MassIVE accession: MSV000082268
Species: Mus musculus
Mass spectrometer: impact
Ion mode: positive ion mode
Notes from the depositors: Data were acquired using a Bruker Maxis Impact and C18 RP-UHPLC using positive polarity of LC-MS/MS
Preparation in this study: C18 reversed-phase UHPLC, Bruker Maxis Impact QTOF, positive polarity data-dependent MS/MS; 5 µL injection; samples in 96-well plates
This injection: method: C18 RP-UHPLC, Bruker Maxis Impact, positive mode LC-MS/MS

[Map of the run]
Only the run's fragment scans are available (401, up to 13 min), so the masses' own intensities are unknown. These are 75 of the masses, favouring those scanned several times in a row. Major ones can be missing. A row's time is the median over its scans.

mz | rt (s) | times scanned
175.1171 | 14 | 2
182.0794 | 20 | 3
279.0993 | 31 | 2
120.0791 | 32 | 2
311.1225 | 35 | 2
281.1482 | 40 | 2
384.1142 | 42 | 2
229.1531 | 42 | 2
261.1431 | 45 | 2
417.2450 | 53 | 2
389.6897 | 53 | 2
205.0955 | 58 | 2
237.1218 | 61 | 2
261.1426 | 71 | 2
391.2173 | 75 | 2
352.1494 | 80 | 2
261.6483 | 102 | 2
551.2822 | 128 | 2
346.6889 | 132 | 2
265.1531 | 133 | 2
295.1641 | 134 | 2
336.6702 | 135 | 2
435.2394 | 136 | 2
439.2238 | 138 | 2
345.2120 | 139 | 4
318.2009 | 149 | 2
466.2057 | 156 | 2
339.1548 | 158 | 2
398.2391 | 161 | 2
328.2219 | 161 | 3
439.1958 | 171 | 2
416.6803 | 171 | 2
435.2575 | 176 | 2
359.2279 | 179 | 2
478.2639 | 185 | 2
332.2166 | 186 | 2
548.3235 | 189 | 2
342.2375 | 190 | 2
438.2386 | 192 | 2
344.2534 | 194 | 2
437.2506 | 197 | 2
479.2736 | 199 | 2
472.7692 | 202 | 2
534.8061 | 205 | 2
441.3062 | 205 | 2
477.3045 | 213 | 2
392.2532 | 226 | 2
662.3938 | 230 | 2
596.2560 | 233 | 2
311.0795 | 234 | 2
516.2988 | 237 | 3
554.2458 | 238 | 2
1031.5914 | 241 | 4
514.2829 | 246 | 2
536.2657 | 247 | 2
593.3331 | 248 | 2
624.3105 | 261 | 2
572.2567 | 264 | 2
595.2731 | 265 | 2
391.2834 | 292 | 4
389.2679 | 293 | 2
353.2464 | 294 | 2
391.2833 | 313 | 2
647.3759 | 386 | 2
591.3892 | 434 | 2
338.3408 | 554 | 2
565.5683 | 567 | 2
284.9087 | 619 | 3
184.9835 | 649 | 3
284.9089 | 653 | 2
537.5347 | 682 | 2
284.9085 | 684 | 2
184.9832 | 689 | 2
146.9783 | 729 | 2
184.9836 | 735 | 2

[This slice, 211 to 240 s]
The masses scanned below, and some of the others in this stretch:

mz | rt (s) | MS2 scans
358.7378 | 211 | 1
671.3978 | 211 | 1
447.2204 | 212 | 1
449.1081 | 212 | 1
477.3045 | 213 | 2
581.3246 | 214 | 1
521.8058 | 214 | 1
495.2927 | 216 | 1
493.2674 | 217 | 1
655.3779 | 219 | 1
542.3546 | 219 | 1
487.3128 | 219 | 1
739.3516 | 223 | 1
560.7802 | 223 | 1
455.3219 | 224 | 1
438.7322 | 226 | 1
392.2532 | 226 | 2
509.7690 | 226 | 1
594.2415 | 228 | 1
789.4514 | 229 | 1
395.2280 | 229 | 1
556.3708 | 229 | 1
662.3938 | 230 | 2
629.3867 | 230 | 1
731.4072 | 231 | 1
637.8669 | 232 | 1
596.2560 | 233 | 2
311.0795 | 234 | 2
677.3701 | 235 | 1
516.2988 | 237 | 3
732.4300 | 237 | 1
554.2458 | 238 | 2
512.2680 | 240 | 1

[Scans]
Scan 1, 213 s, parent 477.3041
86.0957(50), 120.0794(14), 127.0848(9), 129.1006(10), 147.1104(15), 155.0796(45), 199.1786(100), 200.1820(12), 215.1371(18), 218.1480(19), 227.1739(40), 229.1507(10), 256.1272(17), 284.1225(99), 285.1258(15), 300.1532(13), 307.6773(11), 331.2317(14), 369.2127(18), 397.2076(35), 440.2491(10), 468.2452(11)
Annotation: Small ions: 86.0957 C5H12N+. Often a marker: 86.0957 (leucine or isoleucine immonium); isomers are possible. Candidate ion formulas, none certain: C25H41N4O5+, score 0.17.

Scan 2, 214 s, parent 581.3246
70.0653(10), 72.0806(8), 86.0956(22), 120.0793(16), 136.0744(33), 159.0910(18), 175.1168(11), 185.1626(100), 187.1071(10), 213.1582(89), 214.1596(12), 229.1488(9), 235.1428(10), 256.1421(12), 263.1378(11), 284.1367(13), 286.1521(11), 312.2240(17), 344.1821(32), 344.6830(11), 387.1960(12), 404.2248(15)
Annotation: Small ions: 86.0956 C5H12N+, 72.0806 C4H10N+, 70.0653 C4H8N+. Often a marker: 86.0956 (leucine or isoleucine immonium); isomers are possible.

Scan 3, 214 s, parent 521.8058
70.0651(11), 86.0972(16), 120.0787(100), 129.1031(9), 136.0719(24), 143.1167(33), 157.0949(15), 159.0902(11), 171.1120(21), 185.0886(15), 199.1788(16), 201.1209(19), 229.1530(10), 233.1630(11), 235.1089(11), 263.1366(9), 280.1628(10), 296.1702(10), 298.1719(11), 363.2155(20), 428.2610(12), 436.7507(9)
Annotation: Small ions: 86.0972 C5H12N+, 70.0651 C4H8N+. Often a marker: 86.0972 (leucine or isoleucine immonium); isomers are possible.

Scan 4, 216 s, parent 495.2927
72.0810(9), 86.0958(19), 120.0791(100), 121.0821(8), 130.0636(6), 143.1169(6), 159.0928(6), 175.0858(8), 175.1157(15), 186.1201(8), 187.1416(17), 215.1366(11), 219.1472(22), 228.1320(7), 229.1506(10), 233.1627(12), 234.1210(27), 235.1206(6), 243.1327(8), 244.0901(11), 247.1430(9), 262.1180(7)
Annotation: Small ions: 86.0958 C5H12N+, 72.0810 C4H10N+. Often a marker: 86.0958 (leucine or isoleucine immonium); isomers are possible.

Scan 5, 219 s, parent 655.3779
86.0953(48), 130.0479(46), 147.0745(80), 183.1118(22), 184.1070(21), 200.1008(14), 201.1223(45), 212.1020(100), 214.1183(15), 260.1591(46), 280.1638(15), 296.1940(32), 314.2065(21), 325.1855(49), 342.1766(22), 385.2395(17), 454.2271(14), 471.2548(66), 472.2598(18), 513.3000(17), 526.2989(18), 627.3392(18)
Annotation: Neutral losses: C2H4 to 627.3392. Small ions: 86.0953 C5H12N+. Often a marker: 86.0953 (leucine or isoleucine immonium); isomers are possible.

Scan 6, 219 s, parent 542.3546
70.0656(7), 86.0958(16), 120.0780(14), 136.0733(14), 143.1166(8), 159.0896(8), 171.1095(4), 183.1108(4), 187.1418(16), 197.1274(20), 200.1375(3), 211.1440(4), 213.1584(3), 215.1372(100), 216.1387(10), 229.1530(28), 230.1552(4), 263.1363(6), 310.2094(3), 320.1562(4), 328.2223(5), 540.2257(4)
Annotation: Likely formula C26H47N5O7 ([M+H]+, ion C26H48N5O7+). Confidence 0.87.
Peak assignments: 328.2223 C16H30N3O4+ | 320.1562 C11H22N5O6+ | 263.1363 C14H19N2O3+ | 229.1530 C11H21N2O3+ | 215.1372 C10H19N2O3+ | 197.1274 C10H17N2O2+ | 187.1418 C9H19N2O2+ | 159.0896 C10H11N2+ | 143.1166 C7H15N2O+ | 86.0958 C5H12N+ | 70.0656 C4H8N+

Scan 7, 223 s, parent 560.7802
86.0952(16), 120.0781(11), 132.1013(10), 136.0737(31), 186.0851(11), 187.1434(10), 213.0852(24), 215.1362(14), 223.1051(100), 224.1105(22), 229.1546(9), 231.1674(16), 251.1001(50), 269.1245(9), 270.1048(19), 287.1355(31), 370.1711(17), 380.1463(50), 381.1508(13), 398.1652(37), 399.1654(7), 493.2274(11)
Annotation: Small ions: 86.0952 C5H12N+. Often a marker: 86.0952 (leucine or isoleucine immonium); isomers are possible.

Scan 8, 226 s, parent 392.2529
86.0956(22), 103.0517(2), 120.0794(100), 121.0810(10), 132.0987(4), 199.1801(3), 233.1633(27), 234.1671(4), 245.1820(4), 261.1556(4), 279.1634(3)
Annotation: [M+H]+ of C21H33N3O4; a weak lead is Phe-Leu-Ile, CCC(C)C(NC(=O)C(CC(C)C)NC(=O)C(N)Cc1ccccc1)C(=O)O or something close to it. Confidence 0.53. Class: Polypeptides.
Peak assignments: 261.1556 C15H21N2O2+ | 233.1633 C14H21N2O+ | 86.0956 C5H12N+

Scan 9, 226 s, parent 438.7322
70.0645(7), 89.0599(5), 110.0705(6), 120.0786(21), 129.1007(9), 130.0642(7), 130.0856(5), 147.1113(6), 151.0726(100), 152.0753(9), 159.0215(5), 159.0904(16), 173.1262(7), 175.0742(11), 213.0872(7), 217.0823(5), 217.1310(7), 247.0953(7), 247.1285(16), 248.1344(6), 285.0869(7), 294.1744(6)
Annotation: Small ions: 130.0642 C9H8N+, 70.0645 C4H8N+.

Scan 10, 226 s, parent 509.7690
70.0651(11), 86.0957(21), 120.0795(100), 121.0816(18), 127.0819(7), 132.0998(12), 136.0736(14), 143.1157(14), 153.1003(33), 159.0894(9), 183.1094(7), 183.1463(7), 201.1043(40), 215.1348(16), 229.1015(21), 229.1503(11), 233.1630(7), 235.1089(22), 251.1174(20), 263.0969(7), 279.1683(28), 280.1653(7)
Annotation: Small ions: 86.0957 C5H12N+, 70.0651 C4H8N+. Often a marker: 86.0957 (leucine or isoleucine immonium); isomers are possible.

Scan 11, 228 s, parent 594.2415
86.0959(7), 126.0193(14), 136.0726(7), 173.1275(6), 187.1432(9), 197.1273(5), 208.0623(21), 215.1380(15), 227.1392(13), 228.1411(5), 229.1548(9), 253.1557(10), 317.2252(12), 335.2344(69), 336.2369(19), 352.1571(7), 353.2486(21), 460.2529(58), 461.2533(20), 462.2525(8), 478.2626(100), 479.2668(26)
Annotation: Likely formula C26H43NO10S2 ([M+H]+, ion C26H44NO10S2+). Confidence 0.85. Class: Steroids and steroid derivatives.
Possible structures for C26H43NO10S2 [M+H]+ (probability): CC(CCC(=O)NCCS(=O)(=O)O)C1CCC2C3C(=O)CC4CC(OS(=O)(=O)O)CCC4(C)C3CC(O)C12C (in silico) 4% | CC(CCC(=O)NCCS(=O)(=O)O)C1CCC2C3C(OS(=O)(=O)O)CC4CC(=O)CCC4(C)C3CC(O)C12C (in silico) 3% | CC(CCC(=O)NCCS(=O)(=O)O)C1CCC2C3C(O)CC4CC(=O)CCC4(C)C3CC(OS(=O)(=O)O)C12C (in silico) 3% | something else 90%
Peak assignments: 253.1557 C18H21O+ | 229.1548 C16H21O+ | 227.1392 C16H19O+ | 208.0623 C7H14NO4S+ | 126.0193 C2H8NO3S+ | 86.0959 C5H12N+

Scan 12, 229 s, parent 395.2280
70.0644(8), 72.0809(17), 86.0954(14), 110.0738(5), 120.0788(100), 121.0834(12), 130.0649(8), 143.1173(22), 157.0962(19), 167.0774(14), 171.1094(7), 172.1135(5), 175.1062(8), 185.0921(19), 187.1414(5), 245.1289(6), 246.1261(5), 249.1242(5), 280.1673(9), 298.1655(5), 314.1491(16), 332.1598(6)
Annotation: Small ions: 86.0954 C5H12N+, 72.0809 C4H10N+, 70.0644 C4H8N+.

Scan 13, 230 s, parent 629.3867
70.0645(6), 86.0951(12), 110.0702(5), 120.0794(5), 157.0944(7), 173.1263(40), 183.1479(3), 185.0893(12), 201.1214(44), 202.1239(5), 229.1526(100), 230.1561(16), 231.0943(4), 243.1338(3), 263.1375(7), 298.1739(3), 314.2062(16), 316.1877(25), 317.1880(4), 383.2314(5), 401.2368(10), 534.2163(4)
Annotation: Likely formula C29H52N6O9 ([M+H]+, ion C29H53N6O9+). Confidence 0.73.
Peak assignments: 401.2368 C18H33N4O6+ | 383.2314 C16H35N2O8+ | 316.1877 C19H26NO3+ | 229.1526 C11H21N2O3+ | 201.1214 C9H17N2O3+ | 185.0893 C8H13N2O3+ | 173.1263 C8H17N2O2+ | 110.0702 C5H8N3+ | 86.0951 C5H12N+ | 70.0645 C4H8N+

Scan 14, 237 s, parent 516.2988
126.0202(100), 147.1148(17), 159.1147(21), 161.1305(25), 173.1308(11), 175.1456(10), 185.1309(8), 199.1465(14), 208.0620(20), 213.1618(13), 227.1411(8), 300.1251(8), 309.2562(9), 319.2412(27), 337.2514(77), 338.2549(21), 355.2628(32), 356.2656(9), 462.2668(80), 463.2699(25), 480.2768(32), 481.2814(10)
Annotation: Likely formula C26H45NO7S ([M+H]+, ion C26H46NO7S+). Confidence 0.99. Class: Steroids and steroid derivatives.
Peak assignments: 480.2768 C26H42NO5S+ | 462.2668 C26H40NO4S+ | 300.1251 C14H22NO4S+ | 227.1411 C16H19O+ | 213.1618 C16H21+ | 208.0620 C7H14NO4S+ | 199.1465 C15H19+ | 185.1309 C14H17+ | 175.1456 C13H19+ | 173.1308 C13H17+ | 161.1305 C12H17+ | 159.1147 C12H15+ | 147.1148 C11H15+ | 126.0202 C2H8NO3S+

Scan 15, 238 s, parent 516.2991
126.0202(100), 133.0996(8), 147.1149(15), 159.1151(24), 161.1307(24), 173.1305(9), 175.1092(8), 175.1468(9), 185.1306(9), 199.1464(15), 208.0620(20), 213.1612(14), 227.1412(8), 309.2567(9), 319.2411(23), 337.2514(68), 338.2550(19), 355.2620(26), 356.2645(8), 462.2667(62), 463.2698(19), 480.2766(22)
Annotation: Likely formula C26H45NO7S ([M+H]+, ion C26H46NO7S+). Confidence 0.99. Class: Steroids and steroid derivatives.
Peak assignments: 480.2766 C26H42NO5S+ | 462.2667 C26H40NO4S+ | 227.1412 C16H19O+ | 213.1612 C16H21+ | 208.0620 C7H14NO4S+ | 199.1464 C15H19+ | 185.1306 C14H17+ | 175.1468 C13H19+ | 175.1092 C12H15O+ | 173.1305 C13H17+ | 161.1307 C12H17+ | 159.1151 C12H15+ | 147.1149 C11H15+ | 133.0996 C10H13+ | 126.0202 C2H8NO3S+

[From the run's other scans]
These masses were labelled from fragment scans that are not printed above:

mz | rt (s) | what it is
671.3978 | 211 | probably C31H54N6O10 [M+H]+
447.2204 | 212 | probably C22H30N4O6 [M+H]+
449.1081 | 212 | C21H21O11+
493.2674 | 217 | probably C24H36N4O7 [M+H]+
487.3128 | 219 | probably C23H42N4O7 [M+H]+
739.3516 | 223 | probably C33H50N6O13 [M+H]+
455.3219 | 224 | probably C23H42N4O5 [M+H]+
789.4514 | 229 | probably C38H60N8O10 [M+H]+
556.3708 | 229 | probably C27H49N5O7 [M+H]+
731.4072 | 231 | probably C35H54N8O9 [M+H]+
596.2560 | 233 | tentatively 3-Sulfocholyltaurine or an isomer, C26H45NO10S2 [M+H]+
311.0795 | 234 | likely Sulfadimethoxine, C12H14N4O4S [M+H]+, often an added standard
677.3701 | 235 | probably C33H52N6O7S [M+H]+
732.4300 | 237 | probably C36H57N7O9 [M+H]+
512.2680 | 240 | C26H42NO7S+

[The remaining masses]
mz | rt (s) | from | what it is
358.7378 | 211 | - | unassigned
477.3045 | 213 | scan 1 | unassigned
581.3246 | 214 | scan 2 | unassigned
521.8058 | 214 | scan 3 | unassigned
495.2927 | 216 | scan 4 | unassigned
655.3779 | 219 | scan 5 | unassigned
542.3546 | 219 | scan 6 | probably C26H47N5O7 [M+H]+
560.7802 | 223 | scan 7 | unassigned
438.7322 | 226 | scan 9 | unassigned
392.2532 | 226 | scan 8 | tentatively Phe-Leu-Ile or an isomer, C21H33N3O4 [M+H]+
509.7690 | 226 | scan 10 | unassigned
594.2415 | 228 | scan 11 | probably C26H43NO10S2 [M+H]+
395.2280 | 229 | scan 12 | unassigned
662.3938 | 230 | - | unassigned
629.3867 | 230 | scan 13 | probably C29H52N6O9 [M+H]+
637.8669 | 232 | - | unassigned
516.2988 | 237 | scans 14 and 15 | probably C26H45NO7S [M+H]+
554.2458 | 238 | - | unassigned